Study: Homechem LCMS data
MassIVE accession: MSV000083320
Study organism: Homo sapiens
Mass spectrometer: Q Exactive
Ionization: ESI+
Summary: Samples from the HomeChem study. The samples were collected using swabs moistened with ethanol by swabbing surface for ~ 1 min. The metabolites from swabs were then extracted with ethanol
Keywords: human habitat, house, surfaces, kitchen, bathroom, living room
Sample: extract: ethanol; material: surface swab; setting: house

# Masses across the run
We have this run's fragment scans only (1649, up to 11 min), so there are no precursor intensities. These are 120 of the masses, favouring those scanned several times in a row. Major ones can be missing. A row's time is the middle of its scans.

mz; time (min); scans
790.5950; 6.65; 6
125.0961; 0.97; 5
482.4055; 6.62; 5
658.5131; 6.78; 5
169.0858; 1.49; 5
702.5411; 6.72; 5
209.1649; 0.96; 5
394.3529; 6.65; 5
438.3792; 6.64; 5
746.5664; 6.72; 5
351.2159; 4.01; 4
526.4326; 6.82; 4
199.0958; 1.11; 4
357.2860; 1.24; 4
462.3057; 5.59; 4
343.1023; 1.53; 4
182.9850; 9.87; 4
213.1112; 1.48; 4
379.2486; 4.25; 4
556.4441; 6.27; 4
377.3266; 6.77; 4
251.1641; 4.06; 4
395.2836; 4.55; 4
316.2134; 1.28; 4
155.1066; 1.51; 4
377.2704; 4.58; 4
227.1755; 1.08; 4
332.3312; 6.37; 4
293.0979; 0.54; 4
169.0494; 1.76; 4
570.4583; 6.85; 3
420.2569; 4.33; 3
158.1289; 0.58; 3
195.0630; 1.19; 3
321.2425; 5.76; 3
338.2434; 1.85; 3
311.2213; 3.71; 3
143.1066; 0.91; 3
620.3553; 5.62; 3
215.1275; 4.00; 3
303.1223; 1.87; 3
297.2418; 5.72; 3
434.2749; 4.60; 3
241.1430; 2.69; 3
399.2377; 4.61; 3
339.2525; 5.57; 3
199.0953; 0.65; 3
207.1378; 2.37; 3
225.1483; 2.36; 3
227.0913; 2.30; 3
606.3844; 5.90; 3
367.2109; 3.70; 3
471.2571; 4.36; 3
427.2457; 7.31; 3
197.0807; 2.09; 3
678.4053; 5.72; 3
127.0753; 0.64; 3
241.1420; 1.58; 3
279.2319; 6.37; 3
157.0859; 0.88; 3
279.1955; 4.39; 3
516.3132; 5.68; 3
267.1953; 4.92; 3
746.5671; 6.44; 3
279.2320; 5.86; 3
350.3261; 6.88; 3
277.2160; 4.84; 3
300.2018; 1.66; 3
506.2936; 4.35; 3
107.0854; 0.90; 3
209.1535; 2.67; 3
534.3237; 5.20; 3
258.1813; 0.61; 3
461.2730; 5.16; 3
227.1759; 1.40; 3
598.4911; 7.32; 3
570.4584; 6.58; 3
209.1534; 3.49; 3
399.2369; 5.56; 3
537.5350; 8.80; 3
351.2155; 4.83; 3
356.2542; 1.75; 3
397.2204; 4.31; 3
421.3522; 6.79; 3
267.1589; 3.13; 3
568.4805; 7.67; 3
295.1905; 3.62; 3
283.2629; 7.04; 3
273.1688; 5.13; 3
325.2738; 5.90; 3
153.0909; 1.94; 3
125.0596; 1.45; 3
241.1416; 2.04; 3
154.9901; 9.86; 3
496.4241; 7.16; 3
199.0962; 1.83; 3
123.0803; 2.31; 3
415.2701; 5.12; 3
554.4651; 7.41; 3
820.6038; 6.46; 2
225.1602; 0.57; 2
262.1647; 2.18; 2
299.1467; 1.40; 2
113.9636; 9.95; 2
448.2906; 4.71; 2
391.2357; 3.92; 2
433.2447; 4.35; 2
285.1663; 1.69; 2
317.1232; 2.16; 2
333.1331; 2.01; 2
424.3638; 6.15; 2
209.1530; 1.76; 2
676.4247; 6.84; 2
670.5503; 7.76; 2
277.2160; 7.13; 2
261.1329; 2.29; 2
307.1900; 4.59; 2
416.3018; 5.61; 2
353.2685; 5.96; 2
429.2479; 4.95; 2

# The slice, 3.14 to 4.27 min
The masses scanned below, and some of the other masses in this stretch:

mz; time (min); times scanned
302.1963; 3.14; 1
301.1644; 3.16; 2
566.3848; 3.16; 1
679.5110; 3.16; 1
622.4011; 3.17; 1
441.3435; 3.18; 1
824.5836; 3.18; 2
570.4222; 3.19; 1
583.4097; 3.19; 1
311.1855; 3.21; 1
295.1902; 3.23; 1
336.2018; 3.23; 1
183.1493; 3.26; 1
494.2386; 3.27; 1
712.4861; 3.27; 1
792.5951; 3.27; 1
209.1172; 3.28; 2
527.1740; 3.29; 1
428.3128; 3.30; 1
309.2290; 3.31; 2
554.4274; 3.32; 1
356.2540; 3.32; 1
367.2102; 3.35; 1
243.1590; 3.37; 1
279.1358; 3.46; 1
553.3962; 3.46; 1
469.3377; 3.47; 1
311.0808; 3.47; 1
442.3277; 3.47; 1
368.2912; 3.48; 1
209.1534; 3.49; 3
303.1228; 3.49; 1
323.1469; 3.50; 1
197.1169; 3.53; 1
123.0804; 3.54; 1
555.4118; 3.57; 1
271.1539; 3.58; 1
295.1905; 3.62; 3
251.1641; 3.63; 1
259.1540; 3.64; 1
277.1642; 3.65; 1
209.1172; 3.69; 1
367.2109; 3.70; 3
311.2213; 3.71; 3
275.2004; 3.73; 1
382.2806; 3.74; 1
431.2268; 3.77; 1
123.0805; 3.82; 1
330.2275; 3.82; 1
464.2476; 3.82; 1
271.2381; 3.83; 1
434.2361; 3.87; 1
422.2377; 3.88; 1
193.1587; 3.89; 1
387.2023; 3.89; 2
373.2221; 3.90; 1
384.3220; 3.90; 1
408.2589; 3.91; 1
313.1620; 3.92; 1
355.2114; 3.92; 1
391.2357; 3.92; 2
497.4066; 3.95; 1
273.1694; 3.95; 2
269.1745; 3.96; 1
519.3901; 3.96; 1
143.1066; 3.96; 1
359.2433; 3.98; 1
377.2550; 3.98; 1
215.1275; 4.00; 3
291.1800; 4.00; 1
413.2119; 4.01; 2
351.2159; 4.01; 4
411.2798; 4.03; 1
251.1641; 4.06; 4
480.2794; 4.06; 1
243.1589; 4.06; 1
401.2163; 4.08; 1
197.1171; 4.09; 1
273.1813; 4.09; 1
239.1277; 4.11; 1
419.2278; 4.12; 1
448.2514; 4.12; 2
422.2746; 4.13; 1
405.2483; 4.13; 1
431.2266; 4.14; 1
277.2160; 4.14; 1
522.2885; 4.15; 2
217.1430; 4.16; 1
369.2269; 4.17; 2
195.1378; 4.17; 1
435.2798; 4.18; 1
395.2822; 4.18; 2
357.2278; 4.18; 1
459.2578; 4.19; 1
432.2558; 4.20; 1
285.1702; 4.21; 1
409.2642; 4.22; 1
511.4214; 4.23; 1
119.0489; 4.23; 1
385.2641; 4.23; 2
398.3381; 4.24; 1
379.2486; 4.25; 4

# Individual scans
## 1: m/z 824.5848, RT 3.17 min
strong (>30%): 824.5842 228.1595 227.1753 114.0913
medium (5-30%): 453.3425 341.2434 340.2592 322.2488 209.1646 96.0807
By mass alone: 114.0913 C6H12NO+, 96.0807 C6H10N+.

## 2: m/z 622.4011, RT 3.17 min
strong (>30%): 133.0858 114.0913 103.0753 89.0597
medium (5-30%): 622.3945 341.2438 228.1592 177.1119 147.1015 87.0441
The ion is C27H60NO14+. Confidence 0.99. Class: Organooxygen compounds.
Peak assignments:
87.0441 = C4H7O2+
89.0597 = C4H9O2+
103.0753 = C5H11O2+
133.0858 = C6H13O3+
147.1015 = C7H15O3+
177.1119 = C8H17O4+
228.1592 = C12H22NO3+
622.3945 = C27H60NO14+ precursor

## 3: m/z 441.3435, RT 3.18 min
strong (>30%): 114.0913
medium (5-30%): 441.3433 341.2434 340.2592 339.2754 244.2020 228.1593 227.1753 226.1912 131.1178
Ion formula probably C23H45N4O4+. Confidence 0.68.
Peak assignments:
114.0913 = C6H12NO+
131.1178 = C6H15N2O+
226.1912 = C12H24N3O+
227.1753 = C12H23N2O2+
228.1593 = C12H22NO3+
244.2020 = C12H26N3O2+ (C11H19NO2 lost)
339.2754 = C18H35N4O2+ (C5H10O2 lost)
340.2592 = C18H34N3O3+ (C5H11NO lost)
341.2434 = C18H33N2O4+ (C5H12N2 lost)
441.3433 = C23H45N4O4+ precursor

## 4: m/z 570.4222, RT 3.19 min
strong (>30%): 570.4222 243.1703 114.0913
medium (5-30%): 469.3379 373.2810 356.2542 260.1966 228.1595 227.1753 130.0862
Ion C29H56N5O6+, likely [M+H]+ of C29H55N5O6; structure open. Confidence 0.98. Class: Carboxylic acids and derivatives.
Peak assignments:
114.0913 = C6H12NO+
130.0862 = C6H12NO2+
227.1753 = C12H23N2O2+
228.1595 = C12H22NO3+
243.1703 = C12H23N2O3+
260.1966 = C12H26N3O3+
356.2542 = C18H34N3O4+
373.2810 = C18H37N4O4+ (C11H19NO2 lost)
469.3379 = C24H45N4O5+ (C5H11NO lost)
570.4222 = C29H56N5O6+ precursor

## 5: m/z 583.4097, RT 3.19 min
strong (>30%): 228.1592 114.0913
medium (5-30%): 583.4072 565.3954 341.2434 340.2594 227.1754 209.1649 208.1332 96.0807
Ion C30H55N4O7+, likely [M+H]+ of C30H54N4O7; structure open. Confidence 0.79.
Peak assignments:
96.0807 = C6H10N+
114.0913 = C6H12NO+
208.1332 = C12H18NO2+
209.1649 = C12H21N2O+
227.1754 = C12H23N2O2+
228.1592 = C12H22NO3+
340.2594 = C18H34N3O3+
341.2434 = C18H33N2O4+
565.3954 = C30H53N4O6+ (H2O lost)
583.4072 = C30H55N4O7+ precursor

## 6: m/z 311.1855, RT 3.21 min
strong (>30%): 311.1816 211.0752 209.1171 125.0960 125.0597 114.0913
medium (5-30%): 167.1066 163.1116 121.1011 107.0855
Reads as calcium adduct ion (CaC11H31N2O5+). Confidence 0.59.

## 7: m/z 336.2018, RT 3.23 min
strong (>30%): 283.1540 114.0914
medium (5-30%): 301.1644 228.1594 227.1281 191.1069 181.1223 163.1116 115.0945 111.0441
The ion is C15H30NO7+. A better scan would help confirm this. Confidence 0.94.
Peak assignments:
111.0441 = C6H7O2+
163.1116 = C11H15O+
181.1223 = C11H17O2+
191.1069 = C12H15O2+
227.1281 = C12H19O4+
228.1594 = C12H22NO3+ (C3H8O4 lost)
283.1540 = C15H23O5+ (2 H2O + NH3 lost)
301.1644 = C15H25O6+ (H2O + NH3 lost)

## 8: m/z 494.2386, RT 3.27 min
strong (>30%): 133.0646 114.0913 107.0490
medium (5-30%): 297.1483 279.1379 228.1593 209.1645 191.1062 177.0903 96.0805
The ion is C25H36NO9+. Confidence 1.00. Class: Diarylheptanoids.
Peak assignments:
107.0490 = C7H7O+
133.0646 = C9H9O+
177.0903 = C11H13O2+
191.1062 = C12H15O2+
228.1593 = C12H22NO3+
297.1483 = C19H21O3+ (C6H15NO6 lost)

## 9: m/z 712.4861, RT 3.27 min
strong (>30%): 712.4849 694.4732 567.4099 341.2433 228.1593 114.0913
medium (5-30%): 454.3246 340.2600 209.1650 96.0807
Likely O=C(O)CCCCCNC(=O)CCCCCNC(=O)CCCCCNC(=O)CCCCCNC(=O)CCCCCNC(=O)CCCCC(=O)O (C36H65N5O9, [M+H]+). Confidence 0.71.
Possible structures for C36H65N5O9 [M+H]+ (probability):
0.71 O=C(O)CCCCCNC(=O)CCCCCNC(=O)CCCCCNC(=O)CCCCCNC(=O)CCCCCNC(=O)CCCCC(=O)O
0.29 other
Peak assignments:
96.0807 = C6H10N+
114.0913 = C6H12NO+
209.1650 = C12H21N2O+
228.1593 = C12H22NO3+
340.2600 = C18H34N3O3+
341.2433 = C18H33N2O4+
567.4099 = C30H55N4O6+ (C6H11NO3 lost)
694.4732 = C36H64N5O8+ (H2O lost)
712.4849 = C36H66N5O9+ precursor

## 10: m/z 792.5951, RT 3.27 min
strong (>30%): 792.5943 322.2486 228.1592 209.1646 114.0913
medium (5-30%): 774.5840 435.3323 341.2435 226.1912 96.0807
Losses from the precursor: H2O to 774.5840. By mass alone: 114.0913 C6H12NO+, 96.0807 C6H10N+.

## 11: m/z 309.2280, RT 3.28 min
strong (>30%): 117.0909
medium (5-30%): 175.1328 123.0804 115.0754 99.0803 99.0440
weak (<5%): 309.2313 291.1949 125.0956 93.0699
Ion C15H33O6+, likely [M+H]+ of C15H32O6; structure open. Confidence 0.98. Class: Organooxygen compounds.
Possible structures for C15H32O6 [M+H]+ (probability):
0.09 OCCCOCCCOCCCOCCCOCCCO
0.05 PPG (5), CC(O)COC(C)COC(C)COC(C)COC(C)CO
0.86 other
Peak assignments:
93.0699 = C7H9+
99.0440 = C5H7O2+
99.0803 = C6H11O+
115.0754 = C6H11O2+
117.0909 = C6H13O2+ (C9H20O4 lost)
123.0804 = C8H11O+
175.1328 = C9H19O3+ (C6H14O3 lost)

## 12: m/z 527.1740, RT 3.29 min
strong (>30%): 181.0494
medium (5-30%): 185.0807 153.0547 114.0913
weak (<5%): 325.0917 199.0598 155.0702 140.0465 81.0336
Tentatively COc1cc(C(=O)OCC2OC(Oc3cc(OC)c(OC)c(OC)c3)C(O)C(O)C2O)cc(OC)c1O or a related isomer (C24H30O13, [M+H]+). Confidence 0.53. Class: Tannins.
Possible structures for C24H30O13 [M+H]+ (probability):
0.12 COc1cc(C(=O)OCC2OC(Oc3cc(OC)c(OC)c(OC)c3)C(O)C(O)C2O)cc(OC)c1O
0.04 COc1cc(OC)c(OC2OC(COC(=O)c3cc(OC)c(O)c(OC)c3)C(O)C(O)C2O)c(OC)c1 (in silico)
0.84 other
Peak assignments:
153.0547 = C8H9O3+
155.0702 = C8H11O3+
181.0494 = C9H9O4+
185.0807 = C9H13O4+
199.0598 = C9H11O5+
325.0917 = C15H17O8+

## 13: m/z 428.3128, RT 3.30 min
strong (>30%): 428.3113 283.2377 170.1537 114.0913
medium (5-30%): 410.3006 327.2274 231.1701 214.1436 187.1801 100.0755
Ion C22H42N3O5+, likely [M+H]+ of C22H41N3O5; structure open. Confidence 0.88. Class: Fatty Acyls.
Peak assignments:
100.0755 = C5H10NO+
114.0913 = C6H12NO+
170.1537 = C10H20NO+
187.1801 = C10H23N2O+
214.1436 = C11H20NO3+
231.1701 = C11H23N2O3+ (C11H19NO2 lost)
283.2377 = C16H31N2O2+ (C6H11NO3 lost)
327.2274 = C17H31N2O4+ (C5H11NO lost)
410.3006 = C22H40N3O4+ (H2O lost)
428.3113 = C22H42N3O5+ precursor

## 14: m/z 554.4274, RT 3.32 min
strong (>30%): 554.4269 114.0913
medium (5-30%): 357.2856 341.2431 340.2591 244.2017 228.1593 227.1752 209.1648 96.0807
Ion C29H56N5O5+, likely [M+H]+ of C29H55N5O5; structure open. Confidence 0.98.
Peak assignments:
96.0807 = C6H10N+
114.0913 = C6H12NO+
209.1648 = C12H21N2O+
227.1752 = C12H23N2O2+
228.1593 = C12H22NO3+
244.2017 = C12H26N3O2+
340.2591 = C18H34N3O3+
341.2431 = C18H33N2O4+
357.2856 = C18H37N4O3+ (C11H19NO2 lost)
554.4269 = C29H56N5O5+ precursor

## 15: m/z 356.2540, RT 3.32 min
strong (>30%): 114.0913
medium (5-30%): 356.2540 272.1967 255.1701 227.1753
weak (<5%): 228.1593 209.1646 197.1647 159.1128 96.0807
Ion C18H34N3O4+, likely [M+H]+ of C18H33N3O4; structure open. Confidence 0.87.
Peak assignments:
96.0807 = C6H10N+
114.0913 = C6H12NO+
227.1753 = C12H23N2O2+ (C6H11NO2 lost)
228.1593 = C12H22NO3+ (C6H12N2O lost)
255.1701 = C13H23N2O3+ (C5H11NO lost)
272.1967 = C13H26N3O3+ (C5H8O lost)
356.2540 = C18H34N3O4+ precursor

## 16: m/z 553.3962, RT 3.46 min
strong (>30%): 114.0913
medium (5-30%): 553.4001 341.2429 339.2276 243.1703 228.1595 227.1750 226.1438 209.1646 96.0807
Candidate ion formulas, none certain: C29H53N4O6+ 0.10. By mass alone: 114.0913 C6H12NO+, 96.0807 C6H10N+.

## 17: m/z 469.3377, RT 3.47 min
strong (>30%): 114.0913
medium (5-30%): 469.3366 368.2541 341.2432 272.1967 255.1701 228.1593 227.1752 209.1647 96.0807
Ion C24H45N4O5+, likely [M+H]+ of C24H44N4O5; structure open. Confidence 0.90. Class: Fatty Acyls.
Possible structures for C24H44N4O5 [M+H]+ (probability):
0.12 CC(=O)CCCC(=O)NCCCCCC(=O)NCCCCCC(=O)NCCCCCC(N)=O (in silico)
0.88 other
Peak assignments:
96.0807 = C6H10N+
114.0913 = C6H12NO+
209.1647 = C12H21N2O+
227.1752 = C12H23N2O2+
228.1593 = C12H22NO3+
255.1701 = C13H23N2O3+
272.1967 = C13H26N3O3+ (C11H19NO2 lost)
341.2432 = C18H33N2O4+ (C6H12N2O lost)
368.2541 = C19H34N3O4+ (C5H11NO lost)
469.3366 = C24H45N4O5+ precursor

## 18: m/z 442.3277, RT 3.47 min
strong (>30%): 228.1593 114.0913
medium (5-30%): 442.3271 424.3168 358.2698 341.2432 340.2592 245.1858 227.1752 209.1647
Ion C23H44N3O5+, likely [M+H]+ of C23H43N3O5; structure open. Confidence 0.84.
Peak assignments:
114.0913 = C6H12NO+
209.1647 = C12H21N2O+
227.1752 = C12H23N2O2+
228.1593 = C12H22NO3+
245.1858 = C12H25N2O3+ (C11H19NO2 lost)
340.2592 = C18H34N3O3+ (C5H10O2 lost)
341.2432 = C18H33N2O4+ (C5H11NO lost)
358.2698 = C18H36N3O4+ (C5H8O lost)
424.3168 = C23H42N3O4+ (H2O lost)
442.3271 = C23H44N3O5+ precursor

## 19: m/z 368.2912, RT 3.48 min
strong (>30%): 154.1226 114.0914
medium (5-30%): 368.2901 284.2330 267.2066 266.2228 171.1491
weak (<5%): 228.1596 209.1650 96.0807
The ion is C20H38N3O3+. Confidence 0.98. Class: Fatty Acyls.
Peak assignments:
96.0807 = C6H10N+
114.0914 = C6H12NO+
154.1226 = C9H16NO+
171.1491 = C9H19N2O+ (C11H19NO2 lost)
209.1650 = C12H21N2O+ (C8H17NO2 lost)
228.1596 = C12H22NO3+ (C8H16N2 lost)
266.2228 = C15H28N3O+ (C5H10O2 lost)
267.2066 = C15H27N2O2+ (C5H11NO lost)
284.2330 = C15H30N3O2+ (C5H8O lost)
368.2901 = C20H38N3O3+ precursor

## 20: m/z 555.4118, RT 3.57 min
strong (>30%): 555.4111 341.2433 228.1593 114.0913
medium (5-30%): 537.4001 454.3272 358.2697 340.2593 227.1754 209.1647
Ion C29H55N4O6+, likely [M+H]+ of C29H54N4O6; structure open. Confidence 0.92.
Possible structures for C29H54N4O6 [M+H]+ (probability):
0.16 CCCCC(=O)NCCCCCC(=O)NCCCCCC(=O)NCCCCCC(=O)NCCCCCC(=O)O (in silico)
0.84 other
Peak assignments:
114.0913 = C6H12NO+
209.1647 = C12H21N2O+
227.1754 = C12H23N2O2+
228.1593 = C12H22NO3+
340.2593 = C18H34N3O3+
341.2433 = C18H33N2O4+
358.2697 = C18H36N3O4+ (C11H19NO2 lost)
454.3272 = C24H44N3O5+ (C5H11NO lost)
537.4001 = C29H53N4O5+ (H2O lost)
555.4111 = C29H55N4O6+ precursor

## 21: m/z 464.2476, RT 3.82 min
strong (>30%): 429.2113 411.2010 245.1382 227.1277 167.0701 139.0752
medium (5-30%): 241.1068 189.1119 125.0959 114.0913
The ion is C21H38NO10+. Confidence 0.99.
Peak assignments:
139.0752 = C8H11O2+
167.0701 = C9H11O3+
189.1119 = C9H17O4+
227.1277 = C12H19O4+
241.1068 = C12H17O5+
245.1382 = C12H21O5+
411.2010 = C21H31O8+ (2 H2O + NH3 lost)
429.2113 = C21H33O9+ (H2O + NH3 lost)

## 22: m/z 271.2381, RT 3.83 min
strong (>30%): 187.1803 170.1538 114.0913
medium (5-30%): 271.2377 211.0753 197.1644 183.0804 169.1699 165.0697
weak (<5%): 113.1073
Ion C15H31N2O2+, likely [M+H]+ of C15H30N2O2; structure open. Confidence 0.96. Class: Fatty Acyls.
Possible structures for C15H30N2O2 [M+H]+ (probability):
0.08 CC(C)CNC(=O)CCCCCNC(=O)CC(C)C (in silico)
0.04 CCCCNC(=O)CCCCCNC(=O)CCCC (in silico)
0.88 other
Peak assignments:
113.1073 = C6H13N2+ (C9H18O2 lost)
114.0913 = C6H12NO+ (C9H19NO lost)
169.1699 = C10H21N2+ (C5H10O2 lost)
170.1538 = C10H20NO+ (C5H11NO lost)
187.1803 = C10H23N2O+ (C5H8O lost)
197.1644 = C11H21N2O+ (C4H10O lost)
271.2377 = C15H31N2O2+ precursor

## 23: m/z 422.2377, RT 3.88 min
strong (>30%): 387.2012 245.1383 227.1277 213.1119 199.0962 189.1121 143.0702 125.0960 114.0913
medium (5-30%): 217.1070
The ion is C19H36NO9+. Confidence 1.00.
Peak assignments:
143.0702 = C7H11O3+
189.1121 = C9H17O4+
199.0962 = C10H15O4+
213.1119 = C11H17O4+
217.1070 = C10H17O5+
227.1277 = C12H19O4+ (C7H17NO5 lost)
245.1383 = C12H21O5+ (C7H15NO4 lost)
387.2012 = C19H31O8+ (H2O + NH3 lost)

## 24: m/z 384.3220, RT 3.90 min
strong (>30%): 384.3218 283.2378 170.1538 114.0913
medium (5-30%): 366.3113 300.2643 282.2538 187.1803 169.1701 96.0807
Ion C21H42N3O3+, likely [M+H]+ of C21H41N3O3; structure open. Confidence 0.99. Class: Fatty Acyls.
Peak assignments:
96.0807 = C6H10N+
114.0913 = C6H12NO+
169.1701 = C10H21N2+
170.1538 = C10H20NO+
187.1803 = C10H23N2O+ (C11H19NO2 lost)
282.2538 = C16H32N3O+ (C5H10O2 lost)
283.2378 = C16H31N2O2+ (C5H11NO lost)
300.2643 = C16H34N3O2+ (C5H8O lost)
366.3113 = C21H40N3O2+ (H2O lost)
384.3218 = C21H42N3O3+ precursor

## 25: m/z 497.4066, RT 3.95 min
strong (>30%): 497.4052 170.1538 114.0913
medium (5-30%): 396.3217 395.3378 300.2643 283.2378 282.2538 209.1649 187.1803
Ion C27H53N4O4+, likely [M+H]+ of C27H52N4O4; structure open. Confidence 0.96. Class: Fatty Acyls.
Peak assignments:
114.0913 = C6H12NO+
170.1538 = C10H20NO+
187.1803 = C10H23N2O+
209.1649 = C12H21N2O+
282.2538 = C16H32N3O+
283.2378 = C16H31N2O2+
300.2643 = C16H34N3O2+ (C11H19NO2 lost)
395.3378 = C22H43N4O2+ (C5H10O2 lost)
396.3217 = C22H42N3O3+ (C5H11NO lost)
497.4052 = C27H53N4O4+ precursor

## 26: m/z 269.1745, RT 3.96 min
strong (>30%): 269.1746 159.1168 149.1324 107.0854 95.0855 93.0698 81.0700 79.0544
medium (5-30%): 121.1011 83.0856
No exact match. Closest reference: Dodecanedioic acid, O=C(O)CCCCCCCCCCC(=O)O ([M+H-H2O]+ 213.1485), shifted by +56.0262 (+C3H4O). Ion formula C15H25O4+. The link is tentative.
Peak assignments:
79.0544 = C6H7+ (C9H18O4 lost)
81.0700 = C6H9+ (C9H16O4 lost)
83.0856 = C6H11+ (C9H14O4 lost)
93.0698 = C7H9+ (C8H16O4 lost)
95.0855 = C7H11+ (C8H14O4 lost)
107.0854 = C8H11+ (C7H14O4 lost)
121.1011 = C9H13+ (C6H12O4 lost)
149.1324 = C11H17+ (C4H8O4 lost)
159.1168 = C12H15+
269.1746 = C15H25O4+ precursor

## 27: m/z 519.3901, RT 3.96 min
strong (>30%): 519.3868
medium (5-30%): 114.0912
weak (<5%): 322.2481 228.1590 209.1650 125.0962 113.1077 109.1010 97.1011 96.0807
Elutes with scan 25, and together they fit one molecule, C27H52N4O4, as [M+H]+ there and [M+Na]+ here. So this ion is probably C27H52N4NaO4+.
Peak assignments:
96.0807 = C6H10N+
97.1011 = C7H13+
109.1010 = C8H13+
113.1077 = C6H13N2+
114.0912 = C6H12NO+
209.1650 = C12H21N2O+
228.1590 = C12H22NO3+
322.2481 = C18H32N3O2+ (C9H20NNaO2 lost)
519.3868 = C27H52N4NaO4+ precursor

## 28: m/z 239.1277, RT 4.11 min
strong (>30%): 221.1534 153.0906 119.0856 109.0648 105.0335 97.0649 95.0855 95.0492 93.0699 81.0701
The ion is C13H19O4+. Confidence 0.98.
Peak assignments:
81.0701 = C6H9+ (C7H10O4 lost)
93.0699 = C7H9+ (C6H10O4 lost)
95.0492 = C6H7O+ (C7H12O3 lost)
95.0855 = C7H11+ (C6H8O4 lost)
97.0649 = C6H9O+ (C7H10O3 lost)
105.0335 = C7H5O+ (C6H14O3 lost)
109.0648 = C7H9O+ (C6H10O3 lost)
119.0856 = C9H11+ (C4H8O4 lost)
153.0906 = C9H13O2+ (C4H6O2 lost)

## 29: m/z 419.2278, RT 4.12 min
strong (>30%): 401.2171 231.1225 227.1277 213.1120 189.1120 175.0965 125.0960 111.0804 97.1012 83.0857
Ion formula probably C20H35O9+.
Peak assignments:
83.0857 = C6H11+
97.1012 = C7H13+
111.0804 = C7H11O+
175.0965 = C8H15O4+
189.1120 = C9H17O4+
213.1120 = C11H17O4+
227.1277 = C12H19O4+ (C8H16O5 lost)
231.1225 = C11H19O5+ (C9H16O4 lost)
401.2171 = C20H33O8+ (H2O lost)

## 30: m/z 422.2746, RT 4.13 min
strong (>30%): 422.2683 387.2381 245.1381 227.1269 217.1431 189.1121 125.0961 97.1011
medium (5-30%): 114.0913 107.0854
Ion formula probably C20H40NO8+.
Peak assignments:
97.1011 = C7H13+
107.0854 = C8H11+
189.1121 = C9H17O4+
217.1431 = C11H21O4+
227.1269 = C12H19O4+
245.1381 = C12H21O5+ (C8H19NO3 lost)
387.2381 = C20H35O7+ (H2O + NH3 lost)

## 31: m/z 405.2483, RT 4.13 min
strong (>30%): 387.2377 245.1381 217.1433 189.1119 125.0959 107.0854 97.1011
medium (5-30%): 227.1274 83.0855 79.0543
Ion formula probably C20H37O8+.
Peak assignments:
79.0543 = C6H7+
83.0855 = C6H11+
97.1011 = C7H13+
107.0854 = C8H11+
189.1119 = C9H17O4+
217.1433 = C11H21O4+ (C9H16O4 lost)
227.1274 = C12H19O4+ (C8H18O4 lost)
245.1381 = C12H21O5+ (C8H16O3 lost)
387.2377 = C20H35O7+ (H2O lost)

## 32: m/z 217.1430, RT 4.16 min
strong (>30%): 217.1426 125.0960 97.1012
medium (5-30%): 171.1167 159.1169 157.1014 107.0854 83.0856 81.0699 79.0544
A weak lead: MG 8:0;O, C11H22O5, [M+H-H2O]+. Confidence 0.71.
Peak assignments:
79.0544 = C6H7+
81.0699 = C6H9+ (C5H12O4 lost)
83.0856 = C6H11+ (C5H10O4 lost)
97.1012 = C7H13+ (C4H8O4 lost)
107.0854 = C8H11+
217.1426 = C11H21O4+ precursor

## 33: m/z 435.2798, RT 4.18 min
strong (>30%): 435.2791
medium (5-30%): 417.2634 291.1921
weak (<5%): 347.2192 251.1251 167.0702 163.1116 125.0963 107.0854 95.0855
By mass alone: 163.1116 C11H15O+, 107.0854 C8H11+, 95.0855 C7H11+.

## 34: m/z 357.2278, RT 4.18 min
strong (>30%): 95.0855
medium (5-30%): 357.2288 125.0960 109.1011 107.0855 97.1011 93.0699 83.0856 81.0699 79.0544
Ion C19H33O6+, likely [M+H]+ of C19H32O6; structure open. Confidence 0.77.
Peak assignments:
79.0544 = C6H7+
81.0699 = C6H9+
83.0856 = C6H11+
93.0699 = C7H9+
95.0855 = C7H11+
97.1011 = C7H13+
107.0855 = C8H11+
109.1011 = C8H13+
357.2288 = C19H33O6+ precursor

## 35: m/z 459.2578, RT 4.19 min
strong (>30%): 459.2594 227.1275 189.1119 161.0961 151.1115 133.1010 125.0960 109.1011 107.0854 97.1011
Ion formula probably C23H39O9+. Confidence 0.83.
Peak assignments:
97.1011 = C7H13+
107.0854 = C8H11+
109.1011 = C8H13+
133.1010 = C10H13+
151.1115 = C10H15O+
161.0961 = C11H13O+
189.1119 = C9H17O4+
227.1275 = C12H19O4+
459.2594 = C23H39O9+ precursor

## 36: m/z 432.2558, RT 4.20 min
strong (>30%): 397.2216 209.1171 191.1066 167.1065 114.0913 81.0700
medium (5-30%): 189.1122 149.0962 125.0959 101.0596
By mass alone: 149.0962 C10H13O+, 114.0913 C6H12NO+, 101.0596 C5H9O2+, 81.0700 C6H9+.

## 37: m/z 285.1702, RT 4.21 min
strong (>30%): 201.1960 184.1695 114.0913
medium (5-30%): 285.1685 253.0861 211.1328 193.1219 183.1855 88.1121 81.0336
The ion is C15H25O5+. A better scan would help confirm this. Some main peaks are unassigned, so the spectrum may be mixed.

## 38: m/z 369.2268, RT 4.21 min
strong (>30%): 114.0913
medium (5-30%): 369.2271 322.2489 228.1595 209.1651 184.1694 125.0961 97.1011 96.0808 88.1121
Ion formula probably C20H33O6+. Another ion of the same compound would help confirm this. Some main peaks are unassigned, so the spectrum may be mixed.

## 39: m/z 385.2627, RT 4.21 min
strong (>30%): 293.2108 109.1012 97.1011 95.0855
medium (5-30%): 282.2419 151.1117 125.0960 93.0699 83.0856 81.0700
Candidate ion formulas, none certain: C19H37N4O2S+ 0.16. By mass alone: 151.1117 C10H15O+, 109.1012 C8H13+, 97.1011 C7H13+, 95.0855 C7H11+, 93.0699 C7H9+, 83.0856 C6H11+, 81.0700 C6H9+.

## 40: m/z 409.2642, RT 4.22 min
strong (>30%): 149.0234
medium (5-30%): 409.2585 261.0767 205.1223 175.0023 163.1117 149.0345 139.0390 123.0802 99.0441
By mass alone: 163.1117 C11H15O+, 139.0390 C7H7O3+, 123.0802 C8H11O+, 99.0441 C5H7O2+.

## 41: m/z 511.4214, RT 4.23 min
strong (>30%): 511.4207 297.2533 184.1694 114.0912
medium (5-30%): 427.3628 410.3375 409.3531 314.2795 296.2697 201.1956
Ion C28H55N4O4+, likely [M+H]+ of C28H54N4O4; structure open. Confidence 0.99. Class: Fatty Acyls.
Peak assignments:
114.0912 = C6H12NO+
184.1694 = C11H22NO+
201.1956 = C11H25N2O+
296.2697 = C17H34N3O+
297.2533 = C17H33N2O2+
314.2795 = C17H36N3O2+ (C11H19NO2 lost)
409.3531 = C23H45N4O2+ (C5H10O2 lost)
410.3375 = C23H44N3O3+ (C5H11NO lost)
427.3628 = C23H47N4O3+ (C5H8O lost)
511.4207 = C28H55N4O4+ precursor

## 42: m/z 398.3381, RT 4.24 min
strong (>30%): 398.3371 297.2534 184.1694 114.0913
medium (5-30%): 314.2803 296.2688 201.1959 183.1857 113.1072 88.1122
Ion C22H44N3O3+, likely [M+H]+ of C22H43N3O3; structure open. Confidence 0.96. Class: Fatty Acyls.
Peak assignments:
88.1122 = C5H14N+
113.1072 = C6H13N2+
114.0913 = C6H12NO+
183.1857 = C11H23N2+
184.1694 = C11H22NO+
201.1959 = C11H25N2O+ (C11H19NO2 lost)
296.2688 = C17H34N3O+ (C5H10O2 lost)
297.2534 = C17H33N2O2+ (C5H11NO lost)
314.2803 = C17H36N3O2+ (C5H8O lost)
398.3371 = C22H44N3O3+ precursor

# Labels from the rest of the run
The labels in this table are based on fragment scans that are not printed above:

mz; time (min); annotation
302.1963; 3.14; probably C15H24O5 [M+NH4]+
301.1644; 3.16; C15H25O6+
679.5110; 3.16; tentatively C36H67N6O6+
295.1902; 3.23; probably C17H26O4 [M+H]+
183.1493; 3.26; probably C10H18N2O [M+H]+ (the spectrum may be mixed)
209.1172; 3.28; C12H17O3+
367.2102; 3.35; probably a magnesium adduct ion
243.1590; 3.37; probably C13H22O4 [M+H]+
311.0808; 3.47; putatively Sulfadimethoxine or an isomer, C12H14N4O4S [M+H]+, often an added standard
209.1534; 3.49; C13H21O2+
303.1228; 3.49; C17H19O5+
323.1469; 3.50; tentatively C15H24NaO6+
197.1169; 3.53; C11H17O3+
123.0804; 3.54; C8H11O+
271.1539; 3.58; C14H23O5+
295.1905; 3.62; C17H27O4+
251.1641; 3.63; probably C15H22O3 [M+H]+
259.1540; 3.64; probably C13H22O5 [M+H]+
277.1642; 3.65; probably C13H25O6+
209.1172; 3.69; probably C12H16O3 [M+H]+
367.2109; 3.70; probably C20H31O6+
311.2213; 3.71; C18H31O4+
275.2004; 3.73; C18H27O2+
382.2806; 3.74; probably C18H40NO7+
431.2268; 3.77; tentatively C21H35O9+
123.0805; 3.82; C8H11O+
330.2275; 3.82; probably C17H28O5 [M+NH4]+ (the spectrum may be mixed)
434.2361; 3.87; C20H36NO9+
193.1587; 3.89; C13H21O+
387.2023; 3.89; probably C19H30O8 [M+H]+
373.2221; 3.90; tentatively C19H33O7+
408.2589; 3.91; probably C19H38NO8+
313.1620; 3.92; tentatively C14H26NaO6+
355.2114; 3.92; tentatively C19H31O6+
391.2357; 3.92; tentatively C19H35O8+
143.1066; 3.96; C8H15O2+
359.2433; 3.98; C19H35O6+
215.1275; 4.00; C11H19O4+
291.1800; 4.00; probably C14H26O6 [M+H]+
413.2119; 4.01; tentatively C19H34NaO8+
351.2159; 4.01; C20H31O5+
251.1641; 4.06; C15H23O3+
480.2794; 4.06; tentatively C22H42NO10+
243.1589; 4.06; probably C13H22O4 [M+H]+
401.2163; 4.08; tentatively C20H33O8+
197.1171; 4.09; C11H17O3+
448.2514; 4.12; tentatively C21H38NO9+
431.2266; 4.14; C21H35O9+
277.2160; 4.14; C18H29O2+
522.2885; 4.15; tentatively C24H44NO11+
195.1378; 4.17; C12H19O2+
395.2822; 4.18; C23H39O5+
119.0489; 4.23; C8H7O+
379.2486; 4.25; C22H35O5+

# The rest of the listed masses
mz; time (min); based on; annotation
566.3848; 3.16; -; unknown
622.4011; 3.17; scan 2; C27H60NO14+
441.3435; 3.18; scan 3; tentatively C23H45N4O4+
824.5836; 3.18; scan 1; unknown
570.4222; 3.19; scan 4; probably C29H55N5O6 [M+H]+
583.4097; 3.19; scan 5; probably C30H54N4O7 [M+H]+
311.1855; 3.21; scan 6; probably a calcium adduct ion
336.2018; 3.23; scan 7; probably C15H30NO7+
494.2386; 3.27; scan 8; C25H36NO9+
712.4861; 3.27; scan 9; likely O=C(O)CCCCCNC(=O)CCCCCNC(=O)CCCCCNC(=O)CCCCCNC(=O)CCCCCNC(=O)CCCCC(=O)O, C36H65N5O9 [M+H]+, usually a lab contaminant
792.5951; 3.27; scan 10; unknown
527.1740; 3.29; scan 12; tentatively COc1cc(C(=O)OCC2OC(Oc3cc(OC)c(OC)c(OC)c3)C(O)C(O)C2O)cc(OC)c1O or an isomer, C24H30O13 [M+H]+
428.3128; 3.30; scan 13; probably C22H41N3O5 [M+H]+
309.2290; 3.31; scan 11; probably C15H32O6 [M+H]+
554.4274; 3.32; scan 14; probably C29H55N5O5 [M+H]+
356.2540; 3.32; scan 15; probably C18H33N3O4 [M+H]+
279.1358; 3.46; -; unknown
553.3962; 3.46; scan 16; unknown
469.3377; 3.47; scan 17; probably C24H44N4O5 [M+H]+
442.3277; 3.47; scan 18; probably C23H43N3O5 [M+H]+
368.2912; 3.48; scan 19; C20H38N3O3+
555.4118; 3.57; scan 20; probably C29H54N4O6 [M+H]+
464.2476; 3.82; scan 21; C21H38NO10+
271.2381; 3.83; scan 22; probably C15H30N2O2 [M+H]+
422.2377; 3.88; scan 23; C19H36NO9+
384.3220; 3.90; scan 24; probably C21H41N3O3 [M+H]+
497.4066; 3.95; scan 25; probably C27H52N4O4 [M+H]+
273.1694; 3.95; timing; probably [M+H-H2O]+ of the molecule that gives 291.1800 (C14H26O6)
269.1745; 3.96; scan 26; C15H25O4+
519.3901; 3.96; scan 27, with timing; probably [M+Na]+ of the molecule that gives 497.4066 (C27H52N4O4)
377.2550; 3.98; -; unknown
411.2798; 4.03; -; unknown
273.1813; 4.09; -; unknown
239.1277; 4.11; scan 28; C13H19O4+
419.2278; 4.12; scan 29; tentatively C20H35O9+
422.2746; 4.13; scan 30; tentatively C20H40NO8+
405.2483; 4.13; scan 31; tentatively C20H37O8+
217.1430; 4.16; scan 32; tentatively MG 8:0;O, C11H22O5 [M+H-H2O]+
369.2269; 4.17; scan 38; tentatively C20H33O6+ (the spectrum may be mixed)
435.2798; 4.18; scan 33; unknown
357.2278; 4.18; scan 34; probably C19H32O6 [M+H]+
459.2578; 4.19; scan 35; tentatively C23H39O9+
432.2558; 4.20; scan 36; unknown
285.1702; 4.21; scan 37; probably C15H25O5+ (the spectrum may be mixed)
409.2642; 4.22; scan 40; unknown
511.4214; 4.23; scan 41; probably C28H54N4O4 [M+H]+
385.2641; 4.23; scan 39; unknown
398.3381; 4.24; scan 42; probably C22H43N3O3 [M+H]+

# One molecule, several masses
- At 3.95 min, 2 masses probably come from one molecule, C27H52N4O4: 497.4066 [M+H]+ and 519.3901 [M+Na]+.
- At 4.00 min, 2 masses probably come from one molecule, C14H26O6: 291.1800 [M+H]+ and 273.1694 [M+H-H2O]+.